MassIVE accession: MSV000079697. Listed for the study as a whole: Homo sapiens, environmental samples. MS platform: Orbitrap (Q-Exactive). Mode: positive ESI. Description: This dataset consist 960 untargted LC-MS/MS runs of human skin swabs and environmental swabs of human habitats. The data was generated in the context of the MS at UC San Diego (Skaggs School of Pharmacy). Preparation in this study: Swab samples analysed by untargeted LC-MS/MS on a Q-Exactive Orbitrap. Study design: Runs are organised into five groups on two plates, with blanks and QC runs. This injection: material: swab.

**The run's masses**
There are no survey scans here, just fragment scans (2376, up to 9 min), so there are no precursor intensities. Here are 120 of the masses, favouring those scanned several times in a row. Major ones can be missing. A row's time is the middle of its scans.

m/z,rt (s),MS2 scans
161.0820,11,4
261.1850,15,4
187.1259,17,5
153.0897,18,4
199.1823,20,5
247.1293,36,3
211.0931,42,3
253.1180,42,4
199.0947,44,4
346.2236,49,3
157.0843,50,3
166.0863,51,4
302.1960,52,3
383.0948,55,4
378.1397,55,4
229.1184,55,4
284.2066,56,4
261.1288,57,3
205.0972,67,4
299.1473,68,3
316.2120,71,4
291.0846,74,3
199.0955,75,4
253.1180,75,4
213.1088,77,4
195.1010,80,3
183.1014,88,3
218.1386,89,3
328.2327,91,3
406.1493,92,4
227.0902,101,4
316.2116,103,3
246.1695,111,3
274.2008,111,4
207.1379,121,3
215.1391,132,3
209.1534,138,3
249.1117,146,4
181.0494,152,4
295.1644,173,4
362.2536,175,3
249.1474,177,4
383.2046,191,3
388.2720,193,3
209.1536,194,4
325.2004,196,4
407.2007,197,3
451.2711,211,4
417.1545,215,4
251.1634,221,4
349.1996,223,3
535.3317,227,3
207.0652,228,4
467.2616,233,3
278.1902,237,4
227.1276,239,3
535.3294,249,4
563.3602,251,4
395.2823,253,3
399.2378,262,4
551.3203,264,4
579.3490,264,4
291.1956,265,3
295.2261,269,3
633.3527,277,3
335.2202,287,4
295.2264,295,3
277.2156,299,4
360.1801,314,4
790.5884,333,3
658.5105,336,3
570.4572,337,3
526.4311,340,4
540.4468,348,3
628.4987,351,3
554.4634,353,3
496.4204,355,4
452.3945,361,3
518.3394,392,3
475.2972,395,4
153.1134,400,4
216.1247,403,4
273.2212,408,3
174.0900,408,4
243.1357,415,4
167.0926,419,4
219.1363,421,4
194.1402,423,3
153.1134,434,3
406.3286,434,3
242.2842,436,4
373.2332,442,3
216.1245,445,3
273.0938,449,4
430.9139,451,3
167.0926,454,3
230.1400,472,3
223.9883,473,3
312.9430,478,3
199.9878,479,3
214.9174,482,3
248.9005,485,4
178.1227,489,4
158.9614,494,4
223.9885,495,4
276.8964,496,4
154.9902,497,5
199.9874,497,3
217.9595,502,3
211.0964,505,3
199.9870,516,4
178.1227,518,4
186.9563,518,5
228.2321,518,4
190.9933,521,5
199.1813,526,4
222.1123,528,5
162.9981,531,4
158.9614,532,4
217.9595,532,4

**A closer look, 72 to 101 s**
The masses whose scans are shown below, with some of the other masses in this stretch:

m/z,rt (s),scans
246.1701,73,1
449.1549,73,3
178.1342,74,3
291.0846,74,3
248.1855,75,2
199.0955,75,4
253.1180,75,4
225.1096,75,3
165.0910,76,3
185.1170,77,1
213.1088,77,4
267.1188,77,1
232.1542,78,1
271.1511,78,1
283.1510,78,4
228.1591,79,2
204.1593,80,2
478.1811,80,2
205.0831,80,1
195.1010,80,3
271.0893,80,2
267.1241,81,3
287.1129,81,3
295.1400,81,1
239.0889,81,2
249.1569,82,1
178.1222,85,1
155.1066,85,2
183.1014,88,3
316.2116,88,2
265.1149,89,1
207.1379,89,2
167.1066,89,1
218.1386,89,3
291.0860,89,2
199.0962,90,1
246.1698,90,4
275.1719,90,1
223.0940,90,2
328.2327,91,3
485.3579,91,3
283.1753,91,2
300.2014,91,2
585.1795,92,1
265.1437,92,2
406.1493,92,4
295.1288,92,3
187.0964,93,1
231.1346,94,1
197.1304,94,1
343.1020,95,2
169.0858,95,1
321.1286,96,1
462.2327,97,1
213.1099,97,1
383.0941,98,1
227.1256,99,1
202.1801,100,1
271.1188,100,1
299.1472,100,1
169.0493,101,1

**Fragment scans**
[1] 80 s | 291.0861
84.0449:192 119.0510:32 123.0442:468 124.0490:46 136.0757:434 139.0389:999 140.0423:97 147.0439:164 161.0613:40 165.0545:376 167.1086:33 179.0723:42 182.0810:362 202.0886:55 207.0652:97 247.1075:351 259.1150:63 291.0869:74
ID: [M+H]+ of C15H14O6; best candidate, uncertain: epicatechin, Oc1cc(O)c2c(c1)OC(c1ccc(O)c(O)c1)C(O)C2.
Peak assignments:
  m/z 291.0869 precursor
  m/z 207.0652 C11H11O4+ (loss of C4H4O2)
  m/z 165.0545 C9H9O3+ (loss of C6H6O3)
  m/z 147.0439 C9H7O2+ (loss of C6H8O4)
  m/z 139.0389 C7H7O3+ (loss of C8H8O3)
  m/z 123.0442 C7H7O2+ (loss of C8H8O4)
Ranked candidates for C15H14O6 [M+H]+:
  epicatechin, Oc1cc(O)c2c(c1)OC(c1ccc(O)c(O)c1)C(O)C2: 0.61
  Oc1cc(O)c(CC2OC2c2ccc(O)c(O)c2)c(O)c1: 0.03
  2-(2,3-dihydroxyphenyl)-3,4-dihydro-2H-chromene-3,5,7-triol, Oc1cc(O)c2c(c1)OC(c1cccc(O)c1O)C(O)C2: 0.03
  other: 0.33

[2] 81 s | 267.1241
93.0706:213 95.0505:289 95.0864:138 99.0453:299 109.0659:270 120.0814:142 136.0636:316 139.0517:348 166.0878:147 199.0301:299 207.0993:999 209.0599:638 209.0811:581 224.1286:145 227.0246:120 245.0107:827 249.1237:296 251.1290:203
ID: Fragments with one fitting formula: 120.0814 C8H10N+, 93.0706 C7H9+. No formula scored well. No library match.

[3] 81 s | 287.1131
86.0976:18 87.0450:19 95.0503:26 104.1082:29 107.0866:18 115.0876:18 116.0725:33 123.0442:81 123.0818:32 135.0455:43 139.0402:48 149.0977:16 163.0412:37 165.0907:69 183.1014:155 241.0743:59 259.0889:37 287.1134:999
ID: Fragments with one fitting formula: 123.0442 C7H7O2+. Ranked ion formulas (unconfirmed): C14H15N4O3+ 0.10. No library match.

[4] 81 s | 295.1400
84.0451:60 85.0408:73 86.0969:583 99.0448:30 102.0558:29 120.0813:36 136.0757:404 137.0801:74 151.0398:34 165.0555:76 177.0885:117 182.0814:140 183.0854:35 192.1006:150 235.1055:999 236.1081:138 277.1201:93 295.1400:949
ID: Fragments with one fitting formula: 136.0757 C8H10NO+, 86.0969 C5H12N+. No formula scored well. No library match.

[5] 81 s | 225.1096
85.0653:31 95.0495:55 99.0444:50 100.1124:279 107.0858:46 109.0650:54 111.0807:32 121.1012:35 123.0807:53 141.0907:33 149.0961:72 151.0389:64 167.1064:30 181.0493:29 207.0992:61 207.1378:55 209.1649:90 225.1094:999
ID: Best ion formula, uncertain: C10H18NaO4+.
Peak assignments:
  m/z 225.1094 precursor
  m/z 207.0992 C10H16NaO3+ (loss of H2O)
  m/z 167.1064 C10H15O2+
  m/z 149.0961 C10H13O+
  m/z 141.0907 C8H13O2+ (loss of C2H5NaO2)
  m/z 111.0807 C7H11O+ (loss of C3H7NaO3)
  m/z 109.0650 C7H9O+
  m/z 107.0858 C8H11+
  m/z 99.0444 C5H7O2+ (loss of C5H11NaO2)
  m/z 95.0495 C6H7O+
  m/z 85.0653 C5H9O+ (loss of C5H9NaO3)

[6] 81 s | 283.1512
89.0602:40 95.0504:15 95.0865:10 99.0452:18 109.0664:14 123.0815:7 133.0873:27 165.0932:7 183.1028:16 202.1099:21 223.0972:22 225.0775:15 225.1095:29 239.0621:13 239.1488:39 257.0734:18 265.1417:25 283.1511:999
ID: Best ion formula, uncertain: C13H24NaO5+.

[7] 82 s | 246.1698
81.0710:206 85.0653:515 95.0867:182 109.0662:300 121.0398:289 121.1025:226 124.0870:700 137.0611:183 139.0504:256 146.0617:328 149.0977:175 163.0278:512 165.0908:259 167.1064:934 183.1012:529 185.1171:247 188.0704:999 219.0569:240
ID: Best ion formula, uncertain: C12H24NO4+.

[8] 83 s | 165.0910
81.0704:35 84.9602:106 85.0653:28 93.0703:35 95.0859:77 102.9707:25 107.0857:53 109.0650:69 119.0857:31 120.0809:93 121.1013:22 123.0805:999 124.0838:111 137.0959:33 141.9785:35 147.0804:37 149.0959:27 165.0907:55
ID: C10H13O2+; most likely C10H12O2 as [M+H]+. No structure assigned.
Peak assignments:
  m/z 165.0907 precursor
  m/z 109.0650 C7H9O+ (loss of C3H4O)
  m/z 107.0857 C8H11+ (loss of C2H2O2)
  m/z 95.0859 C7H11+ (loss of C3H2O2)

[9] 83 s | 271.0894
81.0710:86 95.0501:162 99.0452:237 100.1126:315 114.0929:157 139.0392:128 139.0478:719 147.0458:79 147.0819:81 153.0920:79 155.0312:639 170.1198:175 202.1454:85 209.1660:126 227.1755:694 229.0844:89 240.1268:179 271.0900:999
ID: Best ion formula, uncertain: C9H16N2NaO6+. This scan alone may not settle the call.

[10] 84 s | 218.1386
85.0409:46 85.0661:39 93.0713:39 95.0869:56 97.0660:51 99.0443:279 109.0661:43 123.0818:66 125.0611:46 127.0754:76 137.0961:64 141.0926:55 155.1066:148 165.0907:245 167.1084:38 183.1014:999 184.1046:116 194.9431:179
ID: C10H20NO4+; most likely C10H16O4 as [M+NH4]+. No structure assigned. This scan alone may not settle the call.
Peak assignments:
  m/z 183.1014 C10H15O3+ (loss of H2O + NH3)
  m/z 165.0907 C10H13O2+ (loss of 2 H2O + NH3)
  m/z 155.1066 C9H15O2+ (loss of CH5NO2)
  m/z 137.0961 C9H13O+
  m/z 127.0754 C7H11O2+ (loss of C3H9NO2)
  m/z 99.0443 C5H7O2+ (loss of C5H13NO2)
Ranked candidates for C10H16O4 [M+NH4]+:
  6,9-dioxo-decanoic acid, CC(=O)CCC(=O)CCCCC(=O)O: 0.21
  other: 0.79

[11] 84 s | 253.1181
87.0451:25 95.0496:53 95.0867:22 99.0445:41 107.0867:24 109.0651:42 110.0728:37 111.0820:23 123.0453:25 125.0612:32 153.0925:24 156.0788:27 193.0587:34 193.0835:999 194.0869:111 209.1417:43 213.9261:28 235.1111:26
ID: Best ion formula, uncertain: C12H17N2O4+. This scan alone may not settle the call. Much of the strong signal is not assigned to this ion.

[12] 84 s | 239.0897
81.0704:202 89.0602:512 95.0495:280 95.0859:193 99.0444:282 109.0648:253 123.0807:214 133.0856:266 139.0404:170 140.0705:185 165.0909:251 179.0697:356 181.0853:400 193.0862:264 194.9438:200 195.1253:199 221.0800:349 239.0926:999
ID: Best ion formula, uncertain: C12H15O5+.

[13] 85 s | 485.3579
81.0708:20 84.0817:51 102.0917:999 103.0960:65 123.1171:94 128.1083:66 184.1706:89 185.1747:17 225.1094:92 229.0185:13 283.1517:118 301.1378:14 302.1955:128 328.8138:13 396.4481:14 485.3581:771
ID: Tentatively CC1(C)CC(OC(=O)CCC(=O)OC2CC(C)(C)N(CCO)C(C)(C)C2)CC(C)(C)N1CCO or a related isomer (C26H48N2O6, [M+H]+). This scan alone may not settle the call.
Peak assignments:
  m/z 485.3581 precursor
  m/z 302.1955 C15H28NO5+ (loss of C11H21NO)
  m/z 184.1706 C11H22NO+
  m/z 123.1171 C9H15+
  m/z 102.0917 C5H12NO+
  m/z 84.0817 C5H10N+
Ranked candidates for C26H48N2O6 [M+H]+:
  CC1(C)CC(OC(=O)CCC(=O)OC2CC(C)(C)N(CCO)C(C)(C)C2)CC(C)(C)N1CCO: 0.36
  CCON1C(C)(C)CC(OC(=O)CCC(=O)OC2CC(C)(C)N(OCC)C(C)(C)C2)CC1(C)C: 0.03
  CC1(C)CC(O)CC(C)(C)N1CCOC(=O)CCC(=O)OC1CC(C)(C)N(CCO)C(C)(C)C1 (in silico): 0.03
  CC(O)N1C(C)(C)CC(OC(=O)CCC(=O)OC2CC(C)(C)N(C(C)O)C(C)(C)C2)CC1(C)C: 0.03
  other: 0.55

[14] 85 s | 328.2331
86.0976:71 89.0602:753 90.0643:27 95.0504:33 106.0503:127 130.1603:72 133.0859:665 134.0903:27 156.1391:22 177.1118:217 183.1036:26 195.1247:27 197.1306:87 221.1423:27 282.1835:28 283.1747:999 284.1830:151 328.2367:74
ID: [M+NH4]+ of C14H30O7; best candidate, uncertain: CCOCCOCCOCCOCCOCCOCCO.
Peak assignments:
  m/z 328.2367 precursor
  m/z 283.1747 C12H27O7+ (loss of C2H7N)
  m/z 177.1118 C8H17O4+
  m/z 133.0859 C6H13O3+
  m/z 89.0602 C4H9O2+
Ranked candidates for C14H30O7 [M+NH4]+:
  CCOCCOCCOCCOCCOCCOCCO: 0.60
  other: 0.40

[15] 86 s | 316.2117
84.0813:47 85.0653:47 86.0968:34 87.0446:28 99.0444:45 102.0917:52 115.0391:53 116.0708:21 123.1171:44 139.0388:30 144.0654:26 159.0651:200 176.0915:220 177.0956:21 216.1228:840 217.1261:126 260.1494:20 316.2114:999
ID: [M+H]+ of C16H29NO5; best candidate, uncertain: COC(=O)CCC(=O)OCCN1C(C)(C)CC(O)CC1(C)C.
Peak assignments:
  m/z 316.2114 precursor
  m/z 216.1228 C10H18NO4+ (loss of C6H12O)
  m/z 176.0915 C7H14NO4+ (loss of C9H16O)
  m/z 159.0651 C7H11O4+ (loss of C9H19NO)
  m/z 123.1171 C9H15+ (loss of C7H15NO5)
  m/z 115.0391 C5H7O3+
  m/z 102.0917 C5H12NO+
  m/z 99.0444 C5H7O2+
  m/z 86.0968 C5H12N+
  m/z 85.0653 C5H9O+
  m/z 84.0813 C5H10N+
Ranked candidates for C16H29NO5 [M+H]+:
  COC(=O)CCC(=O)OCCN1C(C)(C)CC(O)CC1(C)C: 0.65
  C=C(CC(=O)OC)OOCCN1C(C)(C)CC(O)CC1(C)C: 0.06
  COC(=O)CCC(=O)OCCN1C(C)(C)CCC(O)C1(C)C: 0.03
  other: 0.26

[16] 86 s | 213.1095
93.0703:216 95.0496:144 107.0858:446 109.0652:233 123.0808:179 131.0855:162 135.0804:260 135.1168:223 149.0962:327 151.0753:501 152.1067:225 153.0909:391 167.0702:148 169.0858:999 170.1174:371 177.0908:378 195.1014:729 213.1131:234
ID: No formula scored well. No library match.

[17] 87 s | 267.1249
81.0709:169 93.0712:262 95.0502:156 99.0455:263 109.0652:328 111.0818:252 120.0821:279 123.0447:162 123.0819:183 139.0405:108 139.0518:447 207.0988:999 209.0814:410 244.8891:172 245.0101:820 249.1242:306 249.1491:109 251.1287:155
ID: Fragments with one fitting formula: 123.0447 C7H7O2+, 109.0652 C7H9O+. No formula scored well. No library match.

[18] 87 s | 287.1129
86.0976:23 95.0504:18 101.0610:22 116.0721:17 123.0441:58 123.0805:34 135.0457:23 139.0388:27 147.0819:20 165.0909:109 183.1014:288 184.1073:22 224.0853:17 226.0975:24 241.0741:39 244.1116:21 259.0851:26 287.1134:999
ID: Best ion formula, uncertain: C13H19O7+.
Peak assignments:
  m/z 287.1134 precursor
  m/z 183.1014 C10H15O3+ (loss of C3H4O4)
  m/z 165.0909 C10H13O2+ (loss of C3H6O5)
  m/z 139.0388 C7H7O3+ (loss of C6H12O4)
  m/z 123.0441 C7H7O2+ (loss of C6H12O5)

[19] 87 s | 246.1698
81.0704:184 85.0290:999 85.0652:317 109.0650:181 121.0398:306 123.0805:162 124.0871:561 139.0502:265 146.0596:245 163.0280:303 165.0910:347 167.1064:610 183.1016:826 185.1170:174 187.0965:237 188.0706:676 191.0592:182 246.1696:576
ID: Best ion formula, uncertain: C12H24NO4+.

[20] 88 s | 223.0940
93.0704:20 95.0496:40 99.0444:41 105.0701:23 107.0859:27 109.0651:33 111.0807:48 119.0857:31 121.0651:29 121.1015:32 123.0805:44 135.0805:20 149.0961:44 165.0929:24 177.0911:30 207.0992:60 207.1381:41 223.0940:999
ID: Comes out with scan 10, and together they fit one molecule, C10H16O4, as [M+NH4]+ there and [M+Na]+ here. That would make the ion C10H16NaO4+.
Peak assignments:
  m/z 223.0940 precursor
  m/z 149.0961 C10H13O+
  m/z 121.0651 C8H9O+
  m/z 119.0857 C9H11+
  m/z 111.0807 C7H11O+ (loss of C3H5NaO3)
  m/z 109.0651 C7H9O+ (loss of C3H7NaO3)
  m/z 107.0859 C8H11+ (loss of C2H5NaO4)
  m/z 105.0701 C8H9+
  m/z 99.0444 C5H7O2+ (loss of C5H9NaO2)
  m/z 95.0496 C6H7O+ (loss of C4H9NaO3)
  m/z 93.0704 C7H9+ (loss of C3H7NaO4)

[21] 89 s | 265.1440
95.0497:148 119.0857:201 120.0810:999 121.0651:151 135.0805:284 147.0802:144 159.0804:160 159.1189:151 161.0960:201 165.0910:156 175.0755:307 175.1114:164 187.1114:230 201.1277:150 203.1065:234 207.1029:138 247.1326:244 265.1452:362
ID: Mass differences fit CH2O2 + H2O to 201.1277, C6H10O4 to 119.0857. Fragments with one fitting formula: 121.0651 C8H9O+, 120.0810 C8H10N+, 119.0857 C9H11+, 95.0497 C6H7O+. No formula scored well. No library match.

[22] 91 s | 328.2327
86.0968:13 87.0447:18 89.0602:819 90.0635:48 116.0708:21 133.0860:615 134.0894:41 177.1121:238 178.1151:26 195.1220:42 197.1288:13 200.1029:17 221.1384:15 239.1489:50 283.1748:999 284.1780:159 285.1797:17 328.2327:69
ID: [M+NH4]+ of C14H30O7; best candidate, uncertain: CCOCCOCCOCCOCCOCCOCCO.
Peak assignments:
  m/z 328.2327 precursor
  m/z 283.1748 C12H27O7+ (loss of C2H7N)
  m/z 239.1489 C10H23O6+ (loss of C4H11NO)
  m/z 195.1220 C8H19O5+ (loss of C6H15NO2)
  m/z 177.1121 C8H17O4+
  m/z 133.0860 C6H13O3+
  m/z 89.0602 C4H9O2+
Ranked candidates for C14H30O7 [M+NH4]+:
  CCOCCOCCOCCOCCOCCOCCO: 0.62
  other: 0.38

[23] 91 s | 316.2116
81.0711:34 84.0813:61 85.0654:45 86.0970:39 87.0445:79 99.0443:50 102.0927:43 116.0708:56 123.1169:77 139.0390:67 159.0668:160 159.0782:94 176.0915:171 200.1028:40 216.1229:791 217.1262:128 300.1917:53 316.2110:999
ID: C16H30NO5+; most likely C16H29NO5 as [M+H]+. No structure assigned.
Peak assignments:
  m/z 316.2110 precursor
  m/z 216.1229 C10H18NO4+ (loss of C6H12O)
  m/z 176.0915 C7H14NO4+ (loss of C9H16O)
  m/z 139.0390 C7H7O3+
  m/z 123.1169 C9H15+ (loss of C7H15NO5)
  m/z 116.0708 C5H10NO2+
  m/z 99.0443 C5H7O2+
  m/z 87.0445 C4H7O2+
  m/z 86.0970 C5H12N+
  m/z 85.0654 C5H9O+
  m/z 84.0813 C5H10N+
Ranked candidates for C16H29NO5 [M+H]+:
  COC(=O)CCC(=O)OCCN1C(C)(C)CC(O)CC1(C)C: 0.42
  other: 0.58

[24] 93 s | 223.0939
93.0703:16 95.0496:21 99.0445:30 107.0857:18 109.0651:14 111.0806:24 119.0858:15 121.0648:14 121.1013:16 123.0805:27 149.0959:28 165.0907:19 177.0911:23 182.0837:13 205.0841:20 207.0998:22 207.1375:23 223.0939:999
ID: Elutes with scan 10, and together they fit one molecule, C10H16O4, as [M+NH4]+ there and [M+Na]+ here. So this ion is probably C10H16NaO4+.

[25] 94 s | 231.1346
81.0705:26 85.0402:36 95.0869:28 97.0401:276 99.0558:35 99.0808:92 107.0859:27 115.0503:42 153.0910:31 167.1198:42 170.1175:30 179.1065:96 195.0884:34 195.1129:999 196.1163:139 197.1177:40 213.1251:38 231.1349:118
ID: Mass differences fit 2 H2O to 195.1129. Ranked ion formulas (unconfirmed): C10H19N2O4+ 0.62. Top candidate: [M+H]+ of C10H18N2O4. Assuming C10H19N2O4+: assigned ions: 195.1129 C10H15N2O2+, 115.0503 C4H7N2O2+, 99.0808 C6H11O+, 97.0401 C4H5N2O+. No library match.

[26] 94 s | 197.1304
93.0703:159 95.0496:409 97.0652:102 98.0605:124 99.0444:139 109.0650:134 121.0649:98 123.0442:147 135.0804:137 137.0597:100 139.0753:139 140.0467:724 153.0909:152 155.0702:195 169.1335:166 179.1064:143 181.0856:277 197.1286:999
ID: Best ion formula, uncertain: C10H17N2O2+.
Peak assignments:
  m/z 197.1286 precursor
  m/z 169.1335 C9H17N2O+ (loss of CO)
  m/z 153.0909 C9H13O2+ (loss of CH4N2)
  m/z 139.0753 C8H11O2+ (loss of C2H6N2)
  m/z 137.0597 C8H9O2+ (loss of C2H8N2)
  m/z 123.0442 C7H7O2+ (loss of C3H10N2)
  m/z 121.0649 C8H9O+ (loss of C2H8N2O)
  m/z 109.0650 C7H9O+ (loss of C3H8N2O)
  m/z 99.0444 C5H7O2+ (loss of C5H10N2)
  m/z 98.0605 C5H8NO+ (loss of C5H9NO)
  m/z 97.0652 C6H9O+ (loss of C4H8N2O)
  m/z 95.0496 C6H7O+ (loss of C4H10N2O)
  m/z 93.0703 C7H9+ (loss of C3H8N2O2)

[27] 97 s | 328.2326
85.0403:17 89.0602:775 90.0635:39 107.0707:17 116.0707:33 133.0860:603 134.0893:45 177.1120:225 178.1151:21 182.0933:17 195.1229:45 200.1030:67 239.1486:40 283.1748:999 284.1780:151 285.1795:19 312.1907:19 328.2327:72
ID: [M+NH4]+ of C14H30O7; best candidate, uncertain: CCOCCOCCOCCOCCOCCOCCO.
Peak assignments:
  m/z 328.2327 precursor
  m/z 283.1748 C12H27O7+ (loss of C2H7N)
  m/z 195.1229 C8H19O5+ (loss of C6H15NO2)
  m/z 177.1120 C8H17O4+
  m/z 133.0860 C6H13O3+
  m/z 89.0602 C4H9O2+
Ranked candidates for C14H30O7 [M+NH4]+:
  CCOCCOCCOCCOCCOCCOCCO: 0.62
  other: 0.38

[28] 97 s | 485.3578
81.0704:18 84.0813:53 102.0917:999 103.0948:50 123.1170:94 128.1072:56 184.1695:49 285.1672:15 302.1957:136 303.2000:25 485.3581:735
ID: Likely CC1(C)CC(OC(=O)CCC(=O)OC2CC(C)(C)N(CCO)C(C)(C)C2)CC(C)(C)N1CCO (C26H48N2O6, [M+H]+).
Peak assignments:
  m/z 485.3581 precursor
  m/z 302.1957 C15H28NO5+ from *OC(=O)CCC(=O)OC1CC(C)(C)N(CCO)C(C)(C)C1
  m/z 184.1695 C11H22NO+ from *C1CC(C)(C)N(CCO)C(C)(C)C1
  m/z 128.1072 C7H14NO+
  m/z 123.1170 C9H15+
  m/z 102.0917 C5H12NO+
  m/z 84.0813 C5H10N+ tetrahydropyridinium (piperidine type)
Ranked candidates for C26H48N2O6 [M+H]+:
  CC1(C)CC(OC(=O)CCC(=O)OC2CC(C)(C)N(CCO)C(C)(C)C2)CC(C)(C)N1CCO: 0.72
  CCON1C(C)(C)CC(OC(=O)CCC(=O)OC2CC(C)(C)N(OCC)C(C)(C)C2)CC1(C)C: 0.04
  other: 0.24

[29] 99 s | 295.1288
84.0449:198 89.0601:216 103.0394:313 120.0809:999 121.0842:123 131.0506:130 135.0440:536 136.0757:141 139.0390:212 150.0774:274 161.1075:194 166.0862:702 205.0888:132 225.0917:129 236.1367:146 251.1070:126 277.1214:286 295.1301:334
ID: [M+H]+ of C14H18N2O5; best candidate, uncertain: Glutamylphenylalanine, NC(CCC(=O)NC(Cc1ccccc1)C(=O)O)C(=O)O. Likely class: Carboxylic acids and derivatives. This scan alone may not settle the call.
Peak assignments:
  m/z 295.1301 precursor
  m/z 166.0862 C9H12NO2+ (loss of C5H7NO3)
  m/z 161.1075 C10H13N2+ (loss of C4H6O5)
  m/z 139.0390 C7H7O3+ (loss of C7H12N2O2)
  m/z 136.0757 C8H10NO+ (loss of C6H9NO4)
  m/z 135.0440 C8H7O2+ (loss of C6H12N2O3)
  m/z 120.0809 C8H10N+ (loss of C6H9NO5)
  m/z 103.0394 C4H7O3+ (loss of C10H12N2O2)
  m/z 89.0601 C4H9O2+
  m/z 84.0449 C4H6NO+
Ranked candidates for C14H18N2O5 [M+H]+:
  Glutamylphenylalanine, NC(CCC(=O)NC(Cc1ccccc1)C(=O)O)C(=O)O: 0.53
  other: 0.47

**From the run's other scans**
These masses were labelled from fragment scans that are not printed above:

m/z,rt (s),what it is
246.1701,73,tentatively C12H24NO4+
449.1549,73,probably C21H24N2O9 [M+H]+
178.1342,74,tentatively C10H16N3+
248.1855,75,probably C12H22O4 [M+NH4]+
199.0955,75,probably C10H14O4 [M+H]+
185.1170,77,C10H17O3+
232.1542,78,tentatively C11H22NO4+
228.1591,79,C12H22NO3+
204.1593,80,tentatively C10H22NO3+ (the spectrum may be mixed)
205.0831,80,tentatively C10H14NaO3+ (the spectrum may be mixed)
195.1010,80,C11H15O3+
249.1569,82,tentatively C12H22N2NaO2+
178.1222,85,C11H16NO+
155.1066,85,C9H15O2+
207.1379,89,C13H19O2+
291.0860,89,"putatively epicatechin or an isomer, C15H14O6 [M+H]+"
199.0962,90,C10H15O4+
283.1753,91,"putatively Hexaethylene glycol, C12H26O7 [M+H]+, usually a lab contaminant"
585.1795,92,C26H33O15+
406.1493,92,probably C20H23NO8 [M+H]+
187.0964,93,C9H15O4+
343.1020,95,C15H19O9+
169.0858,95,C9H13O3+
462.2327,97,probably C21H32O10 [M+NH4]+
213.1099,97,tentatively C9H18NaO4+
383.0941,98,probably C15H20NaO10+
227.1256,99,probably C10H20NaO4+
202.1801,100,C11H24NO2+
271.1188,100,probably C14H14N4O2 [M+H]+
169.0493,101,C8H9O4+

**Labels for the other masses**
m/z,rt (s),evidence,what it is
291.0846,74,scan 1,"tentatively epicatechin, C15H14O6 [M+H]+"
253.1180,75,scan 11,tentatively C12H17N2O4+ (the spectrum may be mixed)
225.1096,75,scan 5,tentatively C10H18NaO4+
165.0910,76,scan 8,probably C10H12O2 [M+H]+
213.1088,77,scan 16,no label
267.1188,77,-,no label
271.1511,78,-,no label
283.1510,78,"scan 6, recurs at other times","tentatively C13H24NaO5+ (perhaps background, or a peak's tail)"
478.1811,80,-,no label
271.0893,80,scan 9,tentatively C9H16N2NaO6+
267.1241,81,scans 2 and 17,no label
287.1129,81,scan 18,tentatively C13H19O7+
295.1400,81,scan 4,no label
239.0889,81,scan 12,tentatively C12H15O5+
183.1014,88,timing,probably [M+H-H2O]+ of the molecule that gives 218.1386 (C10H16O4)
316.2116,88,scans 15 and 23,"tentatively COC(=O)CCC(=O)OCCN1C(C)(C)CC(O)CC1(C)C, C16H29NO5 [M+H]+, usually a lab contaminant"
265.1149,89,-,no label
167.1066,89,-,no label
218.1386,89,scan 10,probably C10H16O4 [M+NH4]+
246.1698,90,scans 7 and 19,tentatively C12H24NO4+
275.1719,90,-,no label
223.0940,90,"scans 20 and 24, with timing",probably [M+Na]+ of the molecule that gives 218.1386 (C10H16O4)
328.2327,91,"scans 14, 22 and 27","tentatively CCOCCOCCOCCOCCOCCOCCO, C14H30O7 [M+NH4]+, usually a lab contaminant"
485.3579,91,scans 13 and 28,"likely CC1(C)CC(OC(=O)CCC(=O)OC2CC(C)(C)N(CCO)C(C)(C)C2)CC(C)(C)N1CCO, C26H48N2O6 [M+H]+, usually a lab contaminant"
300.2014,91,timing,"probably [M+NH4]+ of the molecule that gives 283.1753 (putatively Hexaethylene glycol), usually a lab contaminant"
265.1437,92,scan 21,no label
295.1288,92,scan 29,"tentatively Glutamylphenylalanine, C14H18N2O5 [M+H]+"
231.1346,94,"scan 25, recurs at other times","no label (perhaps background, or a peak's tail)"
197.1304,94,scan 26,tentatively C10H17N2O2+
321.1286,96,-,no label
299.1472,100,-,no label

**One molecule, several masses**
- At 89 s, 3 masses probably come from one molecule, C10H16O4: 218.1386 [M+NH4]+, 223.0940 [M+Na]+ and 183.1014 [M+H-H2O]+.
- At 91 s, 2 masses probably come from one molecule, putatively Hexaethylene glycol (C12H26O7), usually a lab contaminant: 283.1753 [M+H]+ and 300.2014 [M+NH4]+.